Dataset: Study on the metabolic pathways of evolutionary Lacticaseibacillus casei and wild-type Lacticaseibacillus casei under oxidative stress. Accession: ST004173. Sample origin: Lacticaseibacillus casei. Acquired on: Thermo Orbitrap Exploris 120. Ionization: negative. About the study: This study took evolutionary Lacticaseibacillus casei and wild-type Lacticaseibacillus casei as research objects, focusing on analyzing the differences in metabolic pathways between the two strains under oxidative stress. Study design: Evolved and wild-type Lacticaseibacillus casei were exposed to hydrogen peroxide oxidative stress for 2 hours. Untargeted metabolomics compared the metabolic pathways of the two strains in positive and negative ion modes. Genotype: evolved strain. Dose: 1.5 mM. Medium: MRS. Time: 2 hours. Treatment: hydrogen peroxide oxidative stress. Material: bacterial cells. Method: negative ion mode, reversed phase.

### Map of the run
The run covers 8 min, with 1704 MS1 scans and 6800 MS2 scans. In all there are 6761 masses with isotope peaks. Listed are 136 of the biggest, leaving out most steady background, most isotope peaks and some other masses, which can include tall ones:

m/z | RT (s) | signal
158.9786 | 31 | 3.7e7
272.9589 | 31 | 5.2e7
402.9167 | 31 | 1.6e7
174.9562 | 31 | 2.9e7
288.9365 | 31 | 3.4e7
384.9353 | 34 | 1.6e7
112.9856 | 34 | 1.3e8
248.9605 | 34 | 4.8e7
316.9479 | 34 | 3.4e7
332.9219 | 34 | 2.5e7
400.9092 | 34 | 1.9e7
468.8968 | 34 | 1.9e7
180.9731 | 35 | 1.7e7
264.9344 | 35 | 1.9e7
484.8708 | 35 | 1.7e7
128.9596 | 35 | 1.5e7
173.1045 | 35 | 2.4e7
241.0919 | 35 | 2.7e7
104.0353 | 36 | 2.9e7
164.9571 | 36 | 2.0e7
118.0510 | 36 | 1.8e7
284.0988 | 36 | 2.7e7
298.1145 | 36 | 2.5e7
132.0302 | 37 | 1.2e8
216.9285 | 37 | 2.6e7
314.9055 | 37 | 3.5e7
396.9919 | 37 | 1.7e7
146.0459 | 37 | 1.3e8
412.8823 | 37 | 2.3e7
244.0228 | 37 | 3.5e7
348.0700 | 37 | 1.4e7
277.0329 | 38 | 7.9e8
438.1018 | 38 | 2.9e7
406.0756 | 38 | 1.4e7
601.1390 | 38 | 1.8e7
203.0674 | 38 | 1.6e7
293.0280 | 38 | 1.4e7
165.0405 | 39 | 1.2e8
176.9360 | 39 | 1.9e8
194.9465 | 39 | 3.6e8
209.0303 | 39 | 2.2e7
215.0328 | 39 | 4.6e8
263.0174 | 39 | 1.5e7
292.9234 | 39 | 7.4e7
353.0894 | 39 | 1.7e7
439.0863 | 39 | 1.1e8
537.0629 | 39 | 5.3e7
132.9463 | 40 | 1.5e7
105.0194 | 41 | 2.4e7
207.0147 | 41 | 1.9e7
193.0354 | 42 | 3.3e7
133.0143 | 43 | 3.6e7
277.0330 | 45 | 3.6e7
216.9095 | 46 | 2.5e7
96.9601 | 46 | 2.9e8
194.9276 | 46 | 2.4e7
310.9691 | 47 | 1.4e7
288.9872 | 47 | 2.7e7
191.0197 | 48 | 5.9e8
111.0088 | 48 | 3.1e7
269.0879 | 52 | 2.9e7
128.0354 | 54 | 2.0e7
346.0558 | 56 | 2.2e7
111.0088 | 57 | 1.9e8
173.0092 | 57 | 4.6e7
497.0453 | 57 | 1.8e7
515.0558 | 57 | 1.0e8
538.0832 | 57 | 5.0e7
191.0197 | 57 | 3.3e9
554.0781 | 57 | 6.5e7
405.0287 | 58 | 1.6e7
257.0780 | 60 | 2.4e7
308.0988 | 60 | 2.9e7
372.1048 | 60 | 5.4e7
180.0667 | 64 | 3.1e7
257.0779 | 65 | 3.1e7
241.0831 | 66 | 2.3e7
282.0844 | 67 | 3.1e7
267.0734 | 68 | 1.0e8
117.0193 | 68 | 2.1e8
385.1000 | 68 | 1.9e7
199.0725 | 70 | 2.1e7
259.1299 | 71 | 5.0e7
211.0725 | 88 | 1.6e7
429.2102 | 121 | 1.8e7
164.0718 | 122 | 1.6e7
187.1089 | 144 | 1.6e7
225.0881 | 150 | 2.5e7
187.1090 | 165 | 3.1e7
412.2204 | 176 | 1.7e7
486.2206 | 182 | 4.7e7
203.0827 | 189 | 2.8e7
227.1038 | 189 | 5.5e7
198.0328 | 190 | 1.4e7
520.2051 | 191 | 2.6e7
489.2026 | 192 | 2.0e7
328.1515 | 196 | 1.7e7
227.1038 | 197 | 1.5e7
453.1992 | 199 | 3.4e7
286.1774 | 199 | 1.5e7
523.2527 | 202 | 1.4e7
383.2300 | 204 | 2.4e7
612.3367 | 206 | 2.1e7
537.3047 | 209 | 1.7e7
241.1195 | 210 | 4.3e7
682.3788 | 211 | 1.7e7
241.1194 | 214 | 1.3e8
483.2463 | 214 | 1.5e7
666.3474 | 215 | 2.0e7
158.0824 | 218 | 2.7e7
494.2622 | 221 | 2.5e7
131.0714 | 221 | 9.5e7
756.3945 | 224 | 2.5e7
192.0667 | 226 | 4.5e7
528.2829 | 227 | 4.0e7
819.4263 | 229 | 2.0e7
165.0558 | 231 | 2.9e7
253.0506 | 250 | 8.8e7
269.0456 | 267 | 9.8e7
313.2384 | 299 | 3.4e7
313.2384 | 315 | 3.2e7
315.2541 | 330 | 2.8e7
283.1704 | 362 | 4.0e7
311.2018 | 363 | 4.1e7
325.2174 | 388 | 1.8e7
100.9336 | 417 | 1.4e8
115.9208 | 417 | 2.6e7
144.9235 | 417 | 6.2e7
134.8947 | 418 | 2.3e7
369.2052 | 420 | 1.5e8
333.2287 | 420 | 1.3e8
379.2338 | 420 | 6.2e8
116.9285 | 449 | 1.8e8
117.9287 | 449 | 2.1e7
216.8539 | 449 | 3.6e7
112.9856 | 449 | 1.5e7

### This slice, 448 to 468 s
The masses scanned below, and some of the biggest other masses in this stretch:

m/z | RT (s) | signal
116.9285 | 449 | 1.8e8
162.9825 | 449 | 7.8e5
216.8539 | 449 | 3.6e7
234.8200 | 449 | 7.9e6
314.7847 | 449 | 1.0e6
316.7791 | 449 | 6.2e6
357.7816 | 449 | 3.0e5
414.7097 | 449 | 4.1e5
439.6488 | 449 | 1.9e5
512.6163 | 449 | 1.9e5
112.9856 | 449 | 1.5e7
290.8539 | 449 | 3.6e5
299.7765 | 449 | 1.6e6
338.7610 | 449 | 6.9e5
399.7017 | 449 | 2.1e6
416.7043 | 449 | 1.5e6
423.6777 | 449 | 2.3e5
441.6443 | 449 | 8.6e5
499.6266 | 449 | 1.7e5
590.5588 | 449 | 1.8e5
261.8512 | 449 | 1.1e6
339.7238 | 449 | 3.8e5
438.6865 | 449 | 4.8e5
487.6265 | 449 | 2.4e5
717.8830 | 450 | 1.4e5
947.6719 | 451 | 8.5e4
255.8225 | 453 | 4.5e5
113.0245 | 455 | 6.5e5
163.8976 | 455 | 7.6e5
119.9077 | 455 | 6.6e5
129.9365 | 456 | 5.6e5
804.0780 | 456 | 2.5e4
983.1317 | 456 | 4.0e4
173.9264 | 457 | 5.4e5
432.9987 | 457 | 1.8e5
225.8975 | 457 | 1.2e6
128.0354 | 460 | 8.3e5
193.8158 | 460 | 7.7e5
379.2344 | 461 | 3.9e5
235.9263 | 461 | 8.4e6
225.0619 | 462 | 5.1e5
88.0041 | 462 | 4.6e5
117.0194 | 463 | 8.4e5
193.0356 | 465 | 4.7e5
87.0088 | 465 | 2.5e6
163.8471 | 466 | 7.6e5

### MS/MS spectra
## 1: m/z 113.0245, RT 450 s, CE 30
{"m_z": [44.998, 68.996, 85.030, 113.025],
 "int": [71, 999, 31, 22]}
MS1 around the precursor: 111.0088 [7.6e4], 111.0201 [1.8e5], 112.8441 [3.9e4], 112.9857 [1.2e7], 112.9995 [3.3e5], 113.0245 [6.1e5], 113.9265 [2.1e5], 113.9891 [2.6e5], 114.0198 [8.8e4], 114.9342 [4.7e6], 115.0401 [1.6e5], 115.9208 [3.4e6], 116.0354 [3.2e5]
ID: Ion C5H5O3-, likely [M-H]- of C5H6O3; structure open. Much of the strong signal is not assigned to this ion. The spectrum may be mixed.

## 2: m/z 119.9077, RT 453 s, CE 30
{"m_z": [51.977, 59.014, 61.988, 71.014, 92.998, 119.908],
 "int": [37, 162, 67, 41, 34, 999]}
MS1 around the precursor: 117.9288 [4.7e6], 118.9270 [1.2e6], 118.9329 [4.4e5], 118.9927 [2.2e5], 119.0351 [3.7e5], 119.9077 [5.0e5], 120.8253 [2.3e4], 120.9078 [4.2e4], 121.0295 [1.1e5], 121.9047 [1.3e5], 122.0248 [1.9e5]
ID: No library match. No confident formula.

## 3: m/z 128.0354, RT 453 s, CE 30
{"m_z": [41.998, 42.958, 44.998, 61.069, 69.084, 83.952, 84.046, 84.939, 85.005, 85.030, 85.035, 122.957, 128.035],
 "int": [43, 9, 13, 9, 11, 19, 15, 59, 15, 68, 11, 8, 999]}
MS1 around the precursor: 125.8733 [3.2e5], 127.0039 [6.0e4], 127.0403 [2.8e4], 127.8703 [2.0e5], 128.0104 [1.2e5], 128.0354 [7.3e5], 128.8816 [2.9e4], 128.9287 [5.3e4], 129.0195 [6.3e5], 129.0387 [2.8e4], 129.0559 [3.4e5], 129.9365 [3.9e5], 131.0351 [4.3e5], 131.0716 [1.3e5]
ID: The ion is C5H6NO3-.

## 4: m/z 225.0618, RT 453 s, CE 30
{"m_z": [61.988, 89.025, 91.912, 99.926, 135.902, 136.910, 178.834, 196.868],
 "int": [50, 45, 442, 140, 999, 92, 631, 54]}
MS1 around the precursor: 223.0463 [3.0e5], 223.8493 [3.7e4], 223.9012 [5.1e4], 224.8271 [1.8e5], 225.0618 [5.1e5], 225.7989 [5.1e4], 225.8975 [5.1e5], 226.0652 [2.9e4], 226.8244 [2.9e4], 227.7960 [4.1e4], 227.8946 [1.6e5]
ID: Likely inorganic or metal-containing ion. Estimated probability 0.80.

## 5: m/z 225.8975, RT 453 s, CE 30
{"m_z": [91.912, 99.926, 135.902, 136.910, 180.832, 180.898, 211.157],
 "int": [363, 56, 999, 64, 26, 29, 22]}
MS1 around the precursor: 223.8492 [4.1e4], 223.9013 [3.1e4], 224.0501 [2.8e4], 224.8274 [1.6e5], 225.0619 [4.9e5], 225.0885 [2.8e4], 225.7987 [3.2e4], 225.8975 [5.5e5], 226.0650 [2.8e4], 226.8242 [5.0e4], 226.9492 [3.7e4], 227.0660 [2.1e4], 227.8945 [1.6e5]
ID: Likely inorganic or metal-containing ion. Estimated probability 0.80.

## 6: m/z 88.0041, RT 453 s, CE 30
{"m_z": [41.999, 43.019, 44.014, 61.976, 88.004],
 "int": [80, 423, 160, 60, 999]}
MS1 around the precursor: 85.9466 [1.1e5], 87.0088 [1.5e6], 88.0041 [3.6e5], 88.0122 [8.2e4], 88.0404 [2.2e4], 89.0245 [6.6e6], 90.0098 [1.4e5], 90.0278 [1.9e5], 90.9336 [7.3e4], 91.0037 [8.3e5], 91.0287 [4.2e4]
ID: The ion is C2H2NO3-.

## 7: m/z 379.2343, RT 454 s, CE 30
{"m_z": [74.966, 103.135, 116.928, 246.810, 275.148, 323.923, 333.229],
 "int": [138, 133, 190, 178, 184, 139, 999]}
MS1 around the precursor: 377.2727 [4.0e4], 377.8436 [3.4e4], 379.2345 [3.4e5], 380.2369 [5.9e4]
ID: The ion is C18H35O8-. A better scan would help confirm this.

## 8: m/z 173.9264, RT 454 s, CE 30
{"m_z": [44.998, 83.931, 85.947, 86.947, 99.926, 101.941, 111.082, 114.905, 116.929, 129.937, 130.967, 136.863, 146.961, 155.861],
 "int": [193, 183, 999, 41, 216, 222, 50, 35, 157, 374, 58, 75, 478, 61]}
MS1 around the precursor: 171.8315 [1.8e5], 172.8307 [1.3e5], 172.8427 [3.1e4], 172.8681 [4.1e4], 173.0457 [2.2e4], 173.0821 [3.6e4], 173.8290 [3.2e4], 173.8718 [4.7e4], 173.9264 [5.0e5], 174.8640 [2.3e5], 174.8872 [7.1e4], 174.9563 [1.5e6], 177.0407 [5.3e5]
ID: Likely inorganic or metal-containing ion. Estimated probability 0.80.

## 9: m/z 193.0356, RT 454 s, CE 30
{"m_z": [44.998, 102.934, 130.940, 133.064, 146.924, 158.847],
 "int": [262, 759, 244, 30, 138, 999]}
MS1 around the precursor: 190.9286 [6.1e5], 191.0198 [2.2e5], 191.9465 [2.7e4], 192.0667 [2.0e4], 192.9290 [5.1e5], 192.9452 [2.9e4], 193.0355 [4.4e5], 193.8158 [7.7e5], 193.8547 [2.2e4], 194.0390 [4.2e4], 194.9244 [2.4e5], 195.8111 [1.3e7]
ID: Tentative composition C6H9O7-. The call may need more than this one scan. Much of the strong signal is not assigned to this ion. The spectrum may be mixed.

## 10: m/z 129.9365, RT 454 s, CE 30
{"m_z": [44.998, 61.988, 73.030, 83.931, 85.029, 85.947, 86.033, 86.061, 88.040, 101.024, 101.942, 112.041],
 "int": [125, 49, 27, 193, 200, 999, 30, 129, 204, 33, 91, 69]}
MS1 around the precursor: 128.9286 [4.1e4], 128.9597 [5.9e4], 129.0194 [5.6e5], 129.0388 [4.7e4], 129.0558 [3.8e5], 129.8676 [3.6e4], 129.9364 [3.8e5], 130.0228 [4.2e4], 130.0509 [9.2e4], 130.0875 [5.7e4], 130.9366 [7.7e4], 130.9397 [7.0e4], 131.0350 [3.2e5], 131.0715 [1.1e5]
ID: Likely inorganic or metal-containing ion. Estimated probability 0.80.

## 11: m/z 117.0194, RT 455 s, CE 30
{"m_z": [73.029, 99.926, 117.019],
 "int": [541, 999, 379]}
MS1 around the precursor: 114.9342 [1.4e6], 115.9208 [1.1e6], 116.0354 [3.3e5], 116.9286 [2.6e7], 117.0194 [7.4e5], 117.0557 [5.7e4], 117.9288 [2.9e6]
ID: The ion is C4H5O4-. The spectrum may be mixed.

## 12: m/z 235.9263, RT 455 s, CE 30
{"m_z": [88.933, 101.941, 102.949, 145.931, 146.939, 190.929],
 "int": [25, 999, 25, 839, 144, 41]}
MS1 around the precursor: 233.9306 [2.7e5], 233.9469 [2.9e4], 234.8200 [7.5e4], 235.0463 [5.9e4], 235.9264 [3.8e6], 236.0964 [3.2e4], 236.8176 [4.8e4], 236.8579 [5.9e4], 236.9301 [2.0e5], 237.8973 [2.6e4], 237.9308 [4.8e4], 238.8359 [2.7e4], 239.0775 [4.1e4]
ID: Likely inorganic or metal-containing ion. Estimated probability 0.80.

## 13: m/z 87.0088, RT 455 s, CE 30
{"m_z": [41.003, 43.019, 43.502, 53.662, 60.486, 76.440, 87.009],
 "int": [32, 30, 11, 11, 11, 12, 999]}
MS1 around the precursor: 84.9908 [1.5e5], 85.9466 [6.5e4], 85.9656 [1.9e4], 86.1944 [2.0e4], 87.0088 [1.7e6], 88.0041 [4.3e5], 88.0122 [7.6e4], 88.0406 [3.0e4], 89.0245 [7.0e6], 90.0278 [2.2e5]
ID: The ion is C3H3O3-. Estimated probability 1.00.
Peaks: 41.003 C2HO- loss of CH2O2; 43.019 C2H3O- loss of CO2; 87.009 C3H3O3- precursor

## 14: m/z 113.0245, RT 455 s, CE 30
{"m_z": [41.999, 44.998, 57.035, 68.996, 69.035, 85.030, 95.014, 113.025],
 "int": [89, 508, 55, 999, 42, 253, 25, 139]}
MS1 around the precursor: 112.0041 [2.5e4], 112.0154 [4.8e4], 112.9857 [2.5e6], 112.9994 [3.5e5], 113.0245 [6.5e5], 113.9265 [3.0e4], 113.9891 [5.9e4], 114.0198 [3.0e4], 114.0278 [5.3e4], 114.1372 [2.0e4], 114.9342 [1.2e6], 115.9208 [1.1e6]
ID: The ion is C5H5O3-. The spectrum may be mixed.

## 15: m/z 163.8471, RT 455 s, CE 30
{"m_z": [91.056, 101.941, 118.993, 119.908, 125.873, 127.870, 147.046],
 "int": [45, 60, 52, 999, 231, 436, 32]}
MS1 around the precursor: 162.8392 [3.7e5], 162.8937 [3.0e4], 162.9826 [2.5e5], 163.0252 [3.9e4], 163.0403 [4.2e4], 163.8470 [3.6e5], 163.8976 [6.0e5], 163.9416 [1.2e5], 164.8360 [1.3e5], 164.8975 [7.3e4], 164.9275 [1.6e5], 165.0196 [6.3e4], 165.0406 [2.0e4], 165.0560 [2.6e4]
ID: Likely inorganic or metal-containing ion. Estimated probability 0.80. The spectrum may be mixed.

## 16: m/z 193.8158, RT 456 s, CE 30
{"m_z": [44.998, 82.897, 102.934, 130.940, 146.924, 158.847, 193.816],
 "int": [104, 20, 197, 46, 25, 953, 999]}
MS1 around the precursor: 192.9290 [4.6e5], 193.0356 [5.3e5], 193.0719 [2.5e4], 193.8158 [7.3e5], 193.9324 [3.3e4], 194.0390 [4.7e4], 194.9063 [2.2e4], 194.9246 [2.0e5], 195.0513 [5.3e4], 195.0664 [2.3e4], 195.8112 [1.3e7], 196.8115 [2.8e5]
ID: Likely inorganic or metal-containing ion. Estimated probability 0.80.

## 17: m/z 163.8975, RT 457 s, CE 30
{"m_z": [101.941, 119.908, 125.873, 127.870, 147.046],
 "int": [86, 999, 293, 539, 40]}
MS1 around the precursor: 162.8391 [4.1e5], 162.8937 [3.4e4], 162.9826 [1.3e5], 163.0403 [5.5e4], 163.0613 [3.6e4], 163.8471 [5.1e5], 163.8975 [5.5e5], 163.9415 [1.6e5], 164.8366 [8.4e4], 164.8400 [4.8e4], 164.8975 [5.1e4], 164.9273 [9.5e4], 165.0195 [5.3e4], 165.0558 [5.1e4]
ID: Likely inorganic or metal-containing ion. Estimated probability 0.80. The spectrum may be mixed.

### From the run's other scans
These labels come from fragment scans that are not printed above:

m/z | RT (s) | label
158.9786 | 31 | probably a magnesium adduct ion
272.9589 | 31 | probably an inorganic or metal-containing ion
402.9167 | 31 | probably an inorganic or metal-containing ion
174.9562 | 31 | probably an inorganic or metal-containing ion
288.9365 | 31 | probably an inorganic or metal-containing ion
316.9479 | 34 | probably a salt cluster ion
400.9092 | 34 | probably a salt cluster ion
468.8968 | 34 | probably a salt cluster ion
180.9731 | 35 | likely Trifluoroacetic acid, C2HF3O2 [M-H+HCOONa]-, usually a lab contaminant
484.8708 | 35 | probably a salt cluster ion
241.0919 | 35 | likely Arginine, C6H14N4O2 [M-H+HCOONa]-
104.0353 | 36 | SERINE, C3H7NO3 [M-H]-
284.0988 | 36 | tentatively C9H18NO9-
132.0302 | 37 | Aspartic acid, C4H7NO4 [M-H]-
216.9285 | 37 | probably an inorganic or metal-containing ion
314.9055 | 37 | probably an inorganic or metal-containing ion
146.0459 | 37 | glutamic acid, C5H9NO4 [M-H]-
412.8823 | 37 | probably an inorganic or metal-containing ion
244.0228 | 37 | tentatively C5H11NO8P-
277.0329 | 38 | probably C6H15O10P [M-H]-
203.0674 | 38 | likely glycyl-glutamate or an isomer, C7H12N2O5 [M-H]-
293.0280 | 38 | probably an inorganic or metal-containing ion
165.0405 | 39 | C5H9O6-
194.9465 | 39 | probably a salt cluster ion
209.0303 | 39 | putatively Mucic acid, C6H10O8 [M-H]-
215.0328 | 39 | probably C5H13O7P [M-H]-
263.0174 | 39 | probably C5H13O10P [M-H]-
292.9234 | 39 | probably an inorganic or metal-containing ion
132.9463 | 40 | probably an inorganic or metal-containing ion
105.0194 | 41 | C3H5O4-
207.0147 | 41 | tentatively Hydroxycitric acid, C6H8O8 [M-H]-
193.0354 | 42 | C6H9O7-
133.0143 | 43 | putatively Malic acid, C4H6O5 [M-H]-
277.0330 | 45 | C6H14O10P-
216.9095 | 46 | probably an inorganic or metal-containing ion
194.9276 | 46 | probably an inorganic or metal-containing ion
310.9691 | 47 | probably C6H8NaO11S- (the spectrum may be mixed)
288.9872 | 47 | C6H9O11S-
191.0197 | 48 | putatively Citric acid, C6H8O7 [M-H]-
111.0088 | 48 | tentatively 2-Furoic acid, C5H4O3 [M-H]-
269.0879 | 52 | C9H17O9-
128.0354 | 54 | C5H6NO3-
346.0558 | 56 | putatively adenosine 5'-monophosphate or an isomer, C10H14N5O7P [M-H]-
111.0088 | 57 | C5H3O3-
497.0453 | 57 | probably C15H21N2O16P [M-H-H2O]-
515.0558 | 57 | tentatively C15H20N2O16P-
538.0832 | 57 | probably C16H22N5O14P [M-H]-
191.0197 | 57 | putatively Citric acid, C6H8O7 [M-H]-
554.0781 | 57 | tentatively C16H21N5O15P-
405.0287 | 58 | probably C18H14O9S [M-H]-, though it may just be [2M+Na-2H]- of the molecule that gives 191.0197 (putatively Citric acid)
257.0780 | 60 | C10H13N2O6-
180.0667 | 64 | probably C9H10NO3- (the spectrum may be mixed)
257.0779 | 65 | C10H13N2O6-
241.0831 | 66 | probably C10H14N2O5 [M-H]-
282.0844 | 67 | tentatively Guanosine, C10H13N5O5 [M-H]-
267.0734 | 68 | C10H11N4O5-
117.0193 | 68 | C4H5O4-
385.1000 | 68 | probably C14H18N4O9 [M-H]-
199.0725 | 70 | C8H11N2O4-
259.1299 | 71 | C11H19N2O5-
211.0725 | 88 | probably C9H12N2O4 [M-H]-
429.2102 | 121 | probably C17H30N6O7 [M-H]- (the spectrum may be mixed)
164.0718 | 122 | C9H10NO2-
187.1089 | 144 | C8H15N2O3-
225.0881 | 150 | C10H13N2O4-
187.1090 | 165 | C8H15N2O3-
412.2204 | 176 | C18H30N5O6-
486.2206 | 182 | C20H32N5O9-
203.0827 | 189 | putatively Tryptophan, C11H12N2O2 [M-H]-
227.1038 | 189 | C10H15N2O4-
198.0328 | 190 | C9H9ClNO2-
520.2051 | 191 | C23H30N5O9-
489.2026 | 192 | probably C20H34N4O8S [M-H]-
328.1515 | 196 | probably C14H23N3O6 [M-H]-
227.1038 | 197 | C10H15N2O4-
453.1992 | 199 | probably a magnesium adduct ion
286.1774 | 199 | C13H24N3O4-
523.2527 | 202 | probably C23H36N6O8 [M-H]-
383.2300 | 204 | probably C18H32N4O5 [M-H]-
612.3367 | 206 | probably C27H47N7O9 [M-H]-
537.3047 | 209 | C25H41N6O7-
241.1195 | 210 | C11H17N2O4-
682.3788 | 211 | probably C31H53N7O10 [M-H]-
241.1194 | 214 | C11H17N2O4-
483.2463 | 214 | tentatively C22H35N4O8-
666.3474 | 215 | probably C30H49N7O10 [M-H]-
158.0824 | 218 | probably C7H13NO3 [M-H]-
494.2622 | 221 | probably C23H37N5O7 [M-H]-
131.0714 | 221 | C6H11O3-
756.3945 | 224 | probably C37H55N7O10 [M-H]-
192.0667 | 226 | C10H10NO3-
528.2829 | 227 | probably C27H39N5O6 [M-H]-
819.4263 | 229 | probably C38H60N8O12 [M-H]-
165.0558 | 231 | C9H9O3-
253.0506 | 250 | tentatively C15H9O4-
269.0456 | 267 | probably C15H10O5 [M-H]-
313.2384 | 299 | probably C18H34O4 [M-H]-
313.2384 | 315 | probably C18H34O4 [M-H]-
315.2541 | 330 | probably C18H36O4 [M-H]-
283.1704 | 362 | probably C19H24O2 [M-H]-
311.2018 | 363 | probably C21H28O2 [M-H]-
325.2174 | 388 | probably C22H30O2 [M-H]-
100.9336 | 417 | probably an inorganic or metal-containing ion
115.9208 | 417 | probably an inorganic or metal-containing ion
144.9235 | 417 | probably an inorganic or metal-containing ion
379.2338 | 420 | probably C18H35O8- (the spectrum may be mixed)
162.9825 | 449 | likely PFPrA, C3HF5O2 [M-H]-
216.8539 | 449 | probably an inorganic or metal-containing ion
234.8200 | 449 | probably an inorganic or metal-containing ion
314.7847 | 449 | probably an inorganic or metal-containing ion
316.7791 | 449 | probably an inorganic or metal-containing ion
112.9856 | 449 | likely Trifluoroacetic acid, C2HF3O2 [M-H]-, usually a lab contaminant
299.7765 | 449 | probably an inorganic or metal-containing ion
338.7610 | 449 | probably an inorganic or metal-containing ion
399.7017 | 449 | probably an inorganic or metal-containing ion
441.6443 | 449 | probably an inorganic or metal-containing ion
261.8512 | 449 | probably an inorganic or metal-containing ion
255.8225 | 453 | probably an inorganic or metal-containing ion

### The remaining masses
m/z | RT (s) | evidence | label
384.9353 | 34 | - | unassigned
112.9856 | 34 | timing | probably [M-H]- of the molecule that gives 180.9731 (likely Trifluoroacetic acid), usually a lab contaminant
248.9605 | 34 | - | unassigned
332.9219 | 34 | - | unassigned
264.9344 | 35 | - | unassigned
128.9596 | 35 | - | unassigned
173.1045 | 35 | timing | probably [M-H]- of the molecule that gives 241.0919 (likely Arginine)
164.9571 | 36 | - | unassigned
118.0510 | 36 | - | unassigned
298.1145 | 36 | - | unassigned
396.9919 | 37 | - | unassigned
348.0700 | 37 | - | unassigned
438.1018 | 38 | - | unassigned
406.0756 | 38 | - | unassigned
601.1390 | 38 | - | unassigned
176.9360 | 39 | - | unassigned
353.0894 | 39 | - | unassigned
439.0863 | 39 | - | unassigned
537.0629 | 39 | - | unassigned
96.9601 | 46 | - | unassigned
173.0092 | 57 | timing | probably [M-H-H2O]- of the molecule that gives 191.0197 (putatively Citric acid)
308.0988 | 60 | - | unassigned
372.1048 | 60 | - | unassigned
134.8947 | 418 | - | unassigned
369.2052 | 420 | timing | probably [M+Cl]- of the molecule that gives 379.2338 (C17H34O6)
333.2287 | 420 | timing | probably [M-H]- of the molecule that gives 379.2338 (C17H34O6)
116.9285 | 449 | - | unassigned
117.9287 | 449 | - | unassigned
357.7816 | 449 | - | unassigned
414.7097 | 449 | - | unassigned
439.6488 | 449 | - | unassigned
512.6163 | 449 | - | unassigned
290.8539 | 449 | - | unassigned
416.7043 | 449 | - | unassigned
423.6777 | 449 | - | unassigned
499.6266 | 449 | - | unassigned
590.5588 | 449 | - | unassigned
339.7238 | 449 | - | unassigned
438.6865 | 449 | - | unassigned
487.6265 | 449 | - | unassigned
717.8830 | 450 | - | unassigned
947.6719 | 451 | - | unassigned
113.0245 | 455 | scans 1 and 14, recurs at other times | probably C5H6O3 [M-H]- (the spectrum may be mixed) (perhaps background, or a peak's tail)
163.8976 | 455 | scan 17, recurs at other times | probably an inorganic or metal-containing ion (perhaps background, or a peak's tail)
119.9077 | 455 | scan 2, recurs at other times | unassigned (perhaps background, or a peak's tail)
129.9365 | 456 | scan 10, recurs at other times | probably an inorganic or metal-containing ion (perhaps background, or a peak's tail)
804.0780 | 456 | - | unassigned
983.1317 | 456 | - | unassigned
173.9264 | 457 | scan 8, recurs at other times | probably an inorganic or metal-containing ion (perhaps background, or a peak's tail)
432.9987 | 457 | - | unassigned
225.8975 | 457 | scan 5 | probably an inorganic or metal-containing ion
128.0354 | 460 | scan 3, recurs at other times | probably C5H6NO3- (perhaps background, or a peak's tail)
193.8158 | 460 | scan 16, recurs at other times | probably an inorganic or metal-containing ion (perhaps background, or a peak's tail)
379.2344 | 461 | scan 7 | probably C18H35O8-
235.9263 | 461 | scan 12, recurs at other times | probably an inorganic or metal-containing ion (perhaps background, or a peak's tail)
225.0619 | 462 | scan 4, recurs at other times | probably an inorganic or metal-containing ion (perhaps background, or a peak's tail)
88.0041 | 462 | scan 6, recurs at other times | probably C2H2NO3- (perhaps background, or a peak's tail)
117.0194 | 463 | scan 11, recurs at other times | probably C4H5O4- (the spectrum may be mixed) (perhaps background, or a peak's tail)
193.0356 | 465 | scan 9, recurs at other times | tentatively C6H9O7- (the spectrum may be mixed) (perhaps background, or a peak's tail)
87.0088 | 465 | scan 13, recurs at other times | C3H3O3- (perhaps background, or a peak's tail)
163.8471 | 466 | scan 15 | probably an inorganic or metal-containing ion

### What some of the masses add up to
- At 35 s, 2 masses probably come from one molecule, likely Trifluoroacetic acid (C2HF3O2), usually a lab contaminant: 180.9731 [M-H+HCOONa]- and 112.9856 [M-H]-.
- At 35 s, 2 masses probably come from one molecule, likely Arginine (C6H14N4O2): 241.0919 [M-H+HCOONa]- and 173.1045 [M-H]-.
- At 57 s, 2 masses probably come from one molecule, putatively Citric acid (C6H8O7): 191.0197 [M-H]- and 173.0092 [M-H-H2O]-.
- At 420 s, 3 masses probably come from one molecule, C17H34O6: 379.2338 [M+HCOO]-, 333.2287 [M-H]- and 369.2052 [M+Cl]-.